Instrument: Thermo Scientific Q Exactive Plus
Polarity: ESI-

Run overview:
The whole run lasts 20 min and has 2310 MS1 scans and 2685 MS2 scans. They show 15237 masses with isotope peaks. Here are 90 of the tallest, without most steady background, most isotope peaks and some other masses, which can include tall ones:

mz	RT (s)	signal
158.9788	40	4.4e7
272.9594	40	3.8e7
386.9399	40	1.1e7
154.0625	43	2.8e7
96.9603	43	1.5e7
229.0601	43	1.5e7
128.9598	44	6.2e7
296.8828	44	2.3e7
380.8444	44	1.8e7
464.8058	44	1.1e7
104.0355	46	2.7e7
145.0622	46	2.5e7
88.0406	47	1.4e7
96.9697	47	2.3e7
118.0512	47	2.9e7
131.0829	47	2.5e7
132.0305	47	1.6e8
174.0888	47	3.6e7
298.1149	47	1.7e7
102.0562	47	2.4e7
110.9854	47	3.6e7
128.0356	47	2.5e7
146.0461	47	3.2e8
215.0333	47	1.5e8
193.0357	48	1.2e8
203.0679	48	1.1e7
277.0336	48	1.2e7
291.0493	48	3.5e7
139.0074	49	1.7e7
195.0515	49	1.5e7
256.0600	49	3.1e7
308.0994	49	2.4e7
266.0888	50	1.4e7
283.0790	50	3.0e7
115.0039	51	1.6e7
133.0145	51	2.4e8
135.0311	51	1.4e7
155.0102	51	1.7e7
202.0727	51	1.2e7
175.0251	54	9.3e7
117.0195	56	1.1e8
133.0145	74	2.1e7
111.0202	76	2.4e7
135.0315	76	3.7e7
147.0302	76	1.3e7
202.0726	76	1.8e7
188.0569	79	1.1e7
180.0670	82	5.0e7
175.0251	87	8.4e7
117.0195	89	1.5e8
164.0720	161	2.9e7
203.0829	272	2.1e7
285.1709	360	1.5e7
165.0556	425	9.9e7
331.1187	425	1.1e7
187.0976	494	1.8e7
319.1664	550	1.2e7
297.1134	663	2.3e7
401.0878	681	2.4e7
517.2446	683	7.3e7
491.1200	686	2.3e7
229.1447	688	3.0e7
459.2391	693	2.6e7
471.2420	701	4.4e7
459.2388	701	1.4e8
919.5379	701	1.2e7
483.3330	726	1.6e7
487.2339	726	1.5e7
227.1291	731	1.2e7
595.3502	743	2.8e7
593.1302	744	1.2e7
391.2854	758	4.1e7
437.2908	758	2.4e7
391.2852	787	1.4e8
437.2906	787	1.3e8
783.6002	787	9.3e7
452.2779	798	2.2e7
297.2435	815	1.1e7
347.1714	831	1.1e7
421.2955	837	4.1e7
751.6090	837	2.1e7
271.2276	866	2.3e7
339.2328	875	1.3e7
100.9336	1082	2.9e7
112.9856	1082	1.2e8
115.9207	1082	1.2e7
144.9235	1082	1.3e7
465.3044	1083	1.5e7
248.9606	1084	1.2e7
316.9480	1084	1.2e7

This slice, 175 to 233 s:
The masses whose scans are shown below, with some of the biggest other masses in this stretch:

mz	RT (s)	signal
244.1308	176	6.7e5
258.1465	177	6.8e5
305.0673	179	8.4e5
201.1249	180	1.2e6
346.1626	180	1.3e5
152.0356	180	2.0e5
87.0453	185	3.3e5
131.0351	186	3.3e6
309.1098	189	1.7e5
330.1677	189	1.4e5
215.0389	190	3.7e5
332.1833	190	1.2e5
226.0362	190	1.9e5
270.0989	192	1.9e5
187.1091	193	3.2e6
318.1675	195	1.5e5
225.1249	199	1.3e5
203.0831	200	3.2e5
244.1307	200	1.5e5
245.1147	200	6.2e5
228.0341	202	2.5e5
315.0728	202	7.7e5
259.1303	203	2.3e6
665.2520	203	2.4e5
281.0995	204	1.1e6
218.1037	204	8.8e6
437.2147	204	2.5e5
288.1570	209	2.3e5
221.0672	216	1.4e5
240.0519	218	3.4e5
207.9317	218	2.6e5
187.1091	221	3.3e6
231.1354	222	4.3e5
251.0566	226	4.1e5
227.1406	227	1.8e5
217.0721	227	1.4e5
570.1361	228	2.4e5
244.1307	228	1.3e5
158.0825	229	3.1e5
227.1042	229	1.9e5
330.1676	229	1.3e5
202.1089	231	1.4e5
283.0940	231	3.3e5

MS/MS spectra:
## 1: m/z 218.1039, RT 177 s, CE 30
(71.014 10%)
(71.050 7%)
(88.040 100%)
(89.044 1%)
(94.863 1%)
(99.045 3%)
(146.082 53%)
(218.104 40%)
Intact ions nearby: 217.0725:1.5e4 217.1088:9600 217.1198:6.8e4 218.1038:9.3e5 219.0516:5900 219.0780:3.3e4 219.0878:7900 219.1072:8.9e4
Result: C9H17NO5, seen as [M-H]-. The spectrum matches pantothenic acid, CC(C)(CO)C(O)C(=O)NCCC(=O)O (MSI level 2).
Assigned peaks: 71.014 C3H3O2- | 71.050 C4H7O- (*C(C)(C)CO) | 88.040 C3H6NO2- | 99.045 C5H7O2- | 146.082 C6H12NO3- (*NC(=O)C(O)C(C)(C)CO) | 218.104 precursor

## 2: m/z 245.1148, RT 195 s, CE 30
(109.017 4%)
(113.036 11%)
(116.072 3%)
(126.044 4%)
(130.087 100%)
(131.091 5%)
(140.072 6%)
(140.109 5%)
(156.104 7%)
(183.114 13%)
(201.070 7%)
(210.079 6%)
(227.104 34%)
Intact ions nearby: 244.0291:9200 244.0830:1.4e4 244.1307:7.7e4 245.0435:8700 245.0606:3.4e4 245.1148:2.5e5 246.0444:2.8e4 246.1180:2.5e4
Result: Ion C10H17N2O5-, likely [M-H]- of C10H18N2O5; structure open.
Structure candidates for C10H18N2O5 [M-H]-, most likely first: aspartylleucine, CC(C)CC(NC(=O)C(N)CC(=O)O)C(=O)O (0.16) | Asp-Ile, CCC(C)C(NC(=O)C(N)CC(=O)O)C(=O)O (0.14) | not listed (0.70)
Assigned peaks: 113.036 C4H5N2O2- | 130.087 C6H12NO2- | 140.072 C7H10NO2- | 140.109 C8H14NO- | 156.104 C8H14NO2- (C2H3NO3 lost) | 183.114 C9H15N2O2- (CH2O3 lost) | 227.104 C10H15N2O4- (H2O lost)

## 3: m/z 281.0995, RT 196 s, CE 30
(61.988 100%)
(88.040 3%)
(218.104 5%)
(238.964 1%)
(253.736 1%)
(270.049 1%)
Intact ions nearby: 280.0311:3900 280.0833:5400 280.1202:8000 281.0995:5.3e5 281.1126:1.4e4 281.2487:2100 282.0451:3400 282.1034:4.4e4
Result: This mass peaks at the same time as that of scan 1, and the two masses fit one molecule, C9H17NO5, as [M-H]- there and [M+NO3]- here. That would make the ion C9H17N2O8-.

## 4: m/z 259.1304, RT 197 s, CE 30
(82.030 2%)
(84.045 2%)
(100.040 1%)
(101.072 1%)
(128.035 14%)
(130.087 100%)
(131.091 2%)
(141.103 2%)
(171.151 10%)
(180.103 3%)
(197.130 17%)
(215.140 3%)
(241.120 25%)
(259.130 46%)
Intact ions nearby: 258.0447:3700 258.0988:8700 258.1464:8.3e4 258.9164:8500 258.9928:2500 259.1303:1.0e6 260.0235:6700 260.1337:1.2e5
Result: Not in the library, but it fragments like 2-(3-carboxypropanoylamino)-3-methylpentanoic acid (CCC(C)C(N=C(O)CCC(=O)O)C(=O)O) offset by +29.0265 = +CH3N. Formula C11H20N2O5, [M-H]-. Treat the relationship as a lead only.
Assigned peaks: 82.030 C4H4NO- | 84.045 C4H6NO- | 101.072 C4H9N2O- | 128.035 C5H6NO3- | 130.087 C6H12NO2- | 171.151 C9H19N2O- (C2O4 lost) | 197.130 C10H17N2O2- (CH2O3 lost) | 241.120 C11H17N2O4- (H2O lost) | 259.130 precursor

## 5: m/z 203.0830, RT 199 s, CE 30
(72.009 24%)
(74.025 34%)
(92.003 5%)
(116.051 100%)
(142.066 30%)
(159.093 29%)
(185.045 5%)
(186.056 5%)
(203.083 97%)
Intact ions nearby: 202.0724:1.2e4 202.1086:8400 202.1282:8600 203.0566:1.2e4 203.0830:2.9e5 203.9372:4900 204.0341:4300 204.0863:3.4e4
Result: Putatively Tryptophan (C11H12N2O2, [M-H]-): NC(Cc1c[nH]c2ccccc12)C(=O)O Isomers are not excluded.
Assigned peaks: 72.009 C2H2NO2- | 74.025 C2H4NO2- glycinate | 116.051 C8H6N- (*c1c[nH]c2ccccc12) | 142.066 C10H8N- (CH3NO2 lost) | 159.093 C10H11N2- (CO2 lost) | 186.056 C11H8NO2- (NH3 lost) | 203.083 precursor

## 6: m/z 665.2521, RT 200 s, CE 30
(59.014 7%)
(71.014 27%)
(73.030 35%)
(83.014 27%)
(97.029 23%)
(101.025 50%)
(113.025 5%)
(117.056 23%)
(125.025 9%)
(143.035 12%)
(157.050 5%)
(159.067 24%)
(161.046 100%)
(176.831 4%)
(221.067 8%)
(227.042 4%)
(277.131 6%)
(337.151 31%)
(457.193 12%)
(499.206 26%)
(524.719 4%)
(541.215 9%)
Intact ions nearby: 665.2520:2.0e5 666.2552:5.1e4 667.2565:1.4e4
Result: Ion C25H45O20-, likely [M+HCOO]- of C24H44O18; structure open.
Assigned peaks: 59.014 C2H3O2- | 71.014 C3H3O2- | 73.030 C3H5O2- | 83.014 C4H3O2- | 97.029 C5H5O2- | 101.025 C4H5O3- | 113.025 C5H5O3- | 117.056 C5H9O3- | 125.025 C6H5O3- | 143.035 C6H7O4- | 157.050 C7H9O4- | 159.067 C7H11O4- | 161.046 C6H9O5- | 221.067 C8H13O7- | 277.131 C12H21O7- | 337.151 C14H25O9- | 457.193 C18H33O13- | 541.215 C22H37O15-

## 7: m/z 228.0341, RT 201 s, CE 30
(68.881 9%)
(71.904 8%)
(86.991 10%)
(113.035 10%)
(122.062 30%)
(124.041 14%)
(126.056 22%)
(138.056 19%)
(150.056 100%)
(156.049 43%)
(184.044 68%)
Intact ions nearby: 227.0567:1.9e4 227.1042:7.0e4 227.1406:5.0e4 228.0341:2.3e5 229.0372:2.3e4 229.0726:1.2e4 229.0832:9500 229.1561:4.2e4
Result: Ion C9H10NO4S-, likely [M-H]- of C9H11NO4S; structure open.
Structure candidates for C9H11NO4S [M-H]-, most likely first: CC1=C(O)C(=O)C2(C)SCC(C(=O)O)N12 (0.08) | CC1(C)SC2C(C=O)C(=O)N2C1C(=O)O (in silico) (0.04) | not listed (0.88)
Assigned peaks: 86.991 C3H3OS- | 122.062 C7H8NO- | 124.041 C6H6NO2- | 126.056 C6H8NO2- | 138.056 C7H8NO2- (C2H2O2S lost) | 150.056 C8H8NO2- (CH2O2S lost) | 156.049 C7H10NOS- (C2O3 lost) | 184.044 C8H10NO2S- (CO2 lost)

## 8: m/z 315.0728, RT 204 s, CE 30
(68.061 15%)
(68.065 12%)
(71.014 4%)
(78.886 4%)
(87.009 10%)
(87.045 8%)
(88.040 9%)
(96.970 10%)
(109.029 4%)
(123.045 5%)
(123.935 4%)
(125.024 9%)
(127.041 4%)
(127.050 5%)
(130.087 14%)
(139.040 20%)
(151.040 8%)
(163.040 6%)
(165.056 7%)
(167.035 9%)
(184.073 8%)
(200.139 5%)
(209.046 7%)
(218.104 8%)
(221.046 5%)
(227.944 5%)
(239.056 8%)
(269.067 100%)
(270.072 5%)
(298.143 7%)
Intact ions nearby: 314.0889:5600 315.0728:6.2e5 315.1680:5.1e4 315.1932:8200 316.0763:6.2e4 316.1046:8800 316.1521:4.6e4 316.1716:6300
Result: Tentative composition C13H15O9-.
Assigned peaks: 71.014 C3H3O2- | 87.009 C3H3O3- | 87.045 C4H7O2- | 123.045 C7H7O2- | 125.024 C6H5O3- | 139.040 C7H7O3- | 151.040 C8H7O3- | 163.040 C9H7O3- | 165.056 C9H9O3- | 167.035 C8H7O4- | 209.046 C10H9O5- | 221.046 C11H9O5- (C2H6O4 lost) | 239.056 C11H11O6- (C2H4O3 lost) | 269.067 C12H13O7- (CH2O2 lost)

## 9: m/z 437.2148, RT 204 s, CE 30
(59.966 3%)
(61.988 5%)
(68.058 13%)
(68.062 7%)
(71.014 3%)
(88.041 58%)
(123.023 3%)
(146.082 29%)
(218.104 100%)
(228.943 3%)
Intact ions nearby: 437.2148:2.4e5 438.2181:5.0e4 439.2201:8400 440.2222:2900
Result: This mass peaks at the same time as that of scan 1, and the two masses fit one molecule, C9H17NO5, as [M-H]- there and [2M-H]- here. That would make the ion C18H33N2O10-.
Assigned peaks: 88.041 C3H6NO2- | 146.082 C6H12NO3- | 218.104 C9H16NO5-

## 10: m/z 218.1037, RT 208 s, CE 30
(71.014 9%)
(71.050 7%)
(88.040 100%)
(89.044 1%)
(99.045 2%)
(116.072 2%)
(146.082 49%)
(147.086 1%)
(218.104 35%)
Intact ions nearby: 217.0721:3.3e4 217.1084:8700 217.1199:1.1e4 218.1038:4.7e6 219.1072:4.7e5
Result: Putatively pantothenic acid (C9H17NO5, [M-H]-): C(=O)(O)CCNC(=O)C(O)C(C)(C)CO.
Assigned peaks: 71.014 C3H3O2- | 71.050 C4H7O- (*C(C)(C)CO) | 88.040 C3H6NO2- | 99.045 C5H7O2- | 116.072 C5H10NO2- | 146.082 C6H12NO3- (*NC(=O)C(O)C(C)(C)CO) | 218.104 precursor

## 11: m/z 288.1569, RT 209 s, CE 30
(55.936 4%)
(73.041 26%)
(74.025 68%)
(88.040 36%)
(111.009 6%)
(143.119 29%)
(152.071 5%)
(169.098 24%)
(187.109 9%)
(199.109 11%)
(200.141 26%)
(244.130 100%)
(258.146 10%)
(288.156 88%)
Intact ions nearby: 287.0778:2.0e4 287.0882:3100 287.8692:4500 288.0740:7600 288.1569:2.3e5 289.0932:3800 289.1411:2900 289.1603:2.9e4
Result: Ion C12H22N3O5-, likely [M-H]- of C12H23N3O5; structure open.
Assigned peaks: 73.041 C2H5N2O- | 74.025 C2H4NO2- | 88.040 C3H6NO2- | 111.009 C5H3O3- | 143.119 C7H15N2O- | 152.071 C8H10NO2- | 169.098 C8H13N2O2- | 187.109 C8H15N2O3- | 199.109 C9H15N2O3- (C3H7NO2 lost) | 200.141 C9H18N3O2- (C3H4O3 lost) | 244.130 C10H18N3O4- (C2H4O lost) | 258.146 C11H20N3O4- (CH2O lost) | 288.156 precursor

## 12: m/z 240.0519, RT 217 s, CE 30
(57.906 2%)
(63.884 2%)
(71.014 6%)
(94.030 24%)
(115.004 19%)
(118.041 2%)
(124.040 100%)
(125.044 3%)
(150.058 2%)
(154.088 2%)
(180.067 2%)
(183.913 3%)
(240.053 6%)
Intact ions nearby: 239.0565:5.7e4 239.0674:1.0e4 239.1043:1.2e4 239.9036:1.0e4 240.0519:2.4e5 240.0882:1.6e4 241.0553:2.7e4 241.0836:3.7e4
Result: Ion C10H10NO6-, likely [M-H]- of C10H11NO6; structure open.
Structure candidates for C10H11NO6 [M-H]-, most likely first: O=Cc1ccc(CO)n1C(CC(=O)O)C(=O)O (in silico) (0.16) | O=C(O)CC(C(=O)O)n1cccc1C(=O)CO (in silico) (0.03) | not listed (0.81)
Assigned peaks: 71.014 C3H3O2- | 94.030 C5H4NO- | 115.004 C4H3O4- | 124.040 C6H6NO2- | 240.053 precursor

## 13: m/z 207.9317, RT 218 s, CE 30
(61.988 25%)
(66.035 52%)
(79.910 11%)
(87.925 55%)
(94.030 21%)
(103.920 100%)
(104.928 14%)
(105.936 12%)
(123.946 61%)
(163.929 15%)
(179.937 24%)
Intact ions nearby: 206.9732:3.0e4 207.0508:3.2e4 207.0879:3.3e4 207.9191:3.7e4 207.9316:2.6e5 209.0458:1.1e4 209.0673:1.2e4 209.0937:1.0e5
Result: Likely inorganic or metal-containing ion.

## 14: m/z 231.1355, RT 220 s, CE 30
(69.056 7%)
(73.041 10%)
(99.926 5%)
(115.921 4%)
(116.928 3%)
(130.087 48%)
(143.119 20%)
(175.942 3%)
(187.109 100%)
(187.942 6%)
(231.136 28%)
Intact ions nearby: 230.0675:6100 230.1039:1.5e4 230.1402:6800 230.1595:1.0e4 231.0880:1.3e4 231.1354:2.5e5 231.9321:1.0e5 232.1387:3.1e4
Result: Ion C10H19N2O4-, likely [M-H]- of C10H20N2O4; structure open. Class: Carboxylic acids and derivatives.
Assigned peaks: 73.041 C2H5N2O- | 130.087 C6H12NO2- | 143.119 C7H15N2O- (C3H4O3 lost) | 187.109 C8H15N2O3- (C2H4O lost) | 231.136 precursor

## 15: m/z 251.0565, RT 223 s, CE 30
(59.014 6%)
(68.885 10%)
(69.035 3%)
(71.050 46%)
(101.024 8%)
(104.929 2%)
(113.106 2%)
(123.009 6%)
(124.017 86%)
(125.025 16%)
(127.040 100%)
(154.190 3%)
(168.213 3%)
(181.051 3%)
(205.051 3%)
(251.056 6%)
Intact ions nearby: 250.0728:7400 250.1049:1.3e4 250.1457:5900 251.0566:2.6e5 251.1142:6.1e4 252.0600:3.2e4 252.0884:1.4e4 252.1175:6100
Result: Tentative composition C12H11O6-.
Structure candidates for C12H12O6 [M-H]-, most likely first: 1,2,4-Triacetoxybenzene, CC(=O)Oc1ccc(OC(C)=O)c(OC(C)=O)c1 (0.20) | not listed (0.80)
Assigned peaks: 59.014 C2H3O2- | 71.050 C4H7O- | 101.024 C4H5O3- | 124.017 C6H4O3-• | 125.025 C6H5O3- | 127.040 C6H7O3- | 251.056 precursor

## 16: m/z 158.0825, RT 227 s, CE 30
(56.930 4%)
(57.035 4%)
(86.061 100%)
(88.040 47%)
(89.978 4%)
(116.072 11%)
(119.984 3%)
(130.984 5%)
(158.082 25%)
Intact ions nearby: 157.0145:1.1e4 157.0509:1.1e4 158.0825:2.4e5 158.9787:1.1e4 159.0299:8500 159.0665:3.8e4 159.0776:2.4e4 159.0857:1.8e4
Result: Ion C7H12NO3-, likely [M-H]- of C7H13NO3; structure open.
Structure candidates for C7H13NO3 [M-H]-, most likely first: 3-(butanoylamino)propanoic acid, CCCC(=O)NCCC(=O)O (0.06) | CC(C)C(=O)NCCC(=O)O (0.04) | 2-(butanoylamino)propanoic acid, CCCC(=O)NC(C)C(=O)O (0.03) | not listed (0.87)
Assigned peaks: 86.061 C4H8NO- (C3H4O2 lost) | 88.040 C3H6NO2- (C4H6O lost) | 116.072 C5H10NO2- (C2H2O lost) | 158.082 precursor

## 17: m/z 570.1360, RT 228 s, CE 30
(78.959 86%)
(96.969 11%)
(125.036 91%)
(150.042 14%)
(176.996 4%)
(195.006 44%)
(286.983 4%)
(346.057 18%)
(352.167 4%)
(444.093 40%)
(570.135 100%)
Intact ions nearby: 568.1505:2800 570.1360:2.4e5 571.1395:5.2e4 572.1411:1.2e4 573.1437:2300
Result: The ion is C20H25N7O11P-.
Assigned peaks: 78.959 O3P- | 96.969 H2O4P- | 125.036 C5H5N2O2- | 150.042 C5H4N5O- | 195.006 C5H8O6P- | 570.135 precursor

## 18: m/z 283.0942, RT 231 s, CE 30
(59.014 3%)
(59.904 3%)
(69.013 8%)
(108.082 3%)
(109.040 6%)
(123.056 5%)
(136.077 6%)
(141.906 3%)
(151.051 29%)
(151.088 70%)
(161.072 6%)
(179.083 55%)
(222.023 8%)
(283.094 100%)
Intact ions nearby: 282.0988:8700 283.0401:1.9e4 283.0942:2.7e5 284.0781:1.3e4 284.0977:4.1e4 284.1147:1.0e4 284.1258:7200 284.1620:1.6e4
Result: Tentative composition C12H15N2O6-.
Structure candidates for C12H16N2O6 [M-H]-, most likely first: CC(=O)OC1CCC(=O)N2CCCC(C(=O)O)N2C1=O (0.45) | 2,5-bis(2-hydroxyethylamino)terephthalic acid, O=C(O)c1cc(NCCO)c(C(=O)O)cc1NCCO (0.03) | not listed (0.52)
Assigned peaks: 59.014 C2H3O2- | 108.082 C7H10N- | 109.040 C5H5N2O- | 123.056 C6H7N2O- | 136.077 C8H10NO- | 151.051 C7H7N2O2- | 151.088 C8H11N2O- | 161.072 C9H9N2O- | 179.083 C9H11N2O2- | 283.094 precursor

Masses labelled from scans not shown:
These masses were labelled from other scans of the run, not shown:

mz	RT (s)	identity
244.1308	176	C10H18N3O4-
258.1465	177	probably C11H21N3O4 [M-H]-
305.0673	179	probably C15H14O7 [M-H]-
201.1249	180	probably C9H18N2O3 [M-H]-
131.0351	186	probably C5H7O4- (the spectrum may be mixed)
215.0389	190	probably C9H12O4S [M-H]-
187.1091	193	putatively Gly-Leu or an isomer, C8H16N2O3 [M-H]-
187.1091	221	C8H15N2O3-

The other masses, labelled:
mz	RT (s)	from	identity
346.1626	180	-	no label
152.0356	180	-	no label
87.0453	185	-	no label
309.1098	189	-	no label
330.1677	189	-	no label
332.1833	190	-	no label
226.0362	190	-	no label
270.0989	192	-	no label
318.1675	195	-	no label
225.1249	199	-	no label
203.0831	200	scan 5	putatively Tryptophan, C11H12N2O2 [M-H]-
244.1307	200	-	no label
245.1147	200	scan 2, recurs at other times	probably C10H18N2O5 [M-H]- (perhaps background, or a peak's tail)
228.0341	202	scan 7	probably C9H11NO4S [M-H]-
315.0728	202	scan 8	tentatively C13H15O9-
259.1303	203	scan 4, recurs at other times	probably C11H20N2O5 [M-H]- (perhaps background, or a peak's tail)
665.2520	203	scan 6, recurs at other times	probably C24H44O18 [M+HCOO]- (perhaps background, or a peak's tail)
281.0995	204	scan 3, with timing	probably [M+NO3]- of the molecule that gives 218.1037 (putatively pantothenic acid)
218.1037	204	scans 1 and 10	putatively pantothenic acid, C9H17NO5 [M-H]-
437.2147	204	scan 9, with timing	probably [2M-H]- of the molecule that gives 218.1037 (putatively pantothenic acid)
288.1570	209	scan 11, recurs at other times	probably C12H23N3O5 [M-H]- (perhaps background, or a peak's tail)
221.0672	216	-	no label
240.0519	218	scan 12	probably C10H11NO6 [M-H]-
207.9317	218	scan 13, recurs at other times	probably an inorganic or metal-containing ion (perhaps background, or a peak's tail)
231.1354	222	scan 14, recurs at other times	probably C10H20N2O4 [M-H]- (perhaps background, or a peak's tail)
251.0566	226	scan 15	tentatively C12H11O6-
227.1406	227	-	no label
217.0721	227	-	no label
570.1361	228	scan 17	C20H25N7O11P-
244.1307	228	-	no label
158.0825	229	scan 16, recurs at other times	probably C7H13NO3 [M-H]- (perhaps background, or a peak's tail)
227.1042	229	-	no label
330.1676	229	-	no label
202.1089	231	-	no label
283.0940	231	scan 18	tentatively C12H15N2O6-

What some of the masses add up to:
- At 204 s, 3 masses probably come from one molecule, putatively pantothenic acid (C9H17NO5): 218.1037 [M-H]-, 281.0995 [M+NO3]- and 437.2147 [2M-H]-.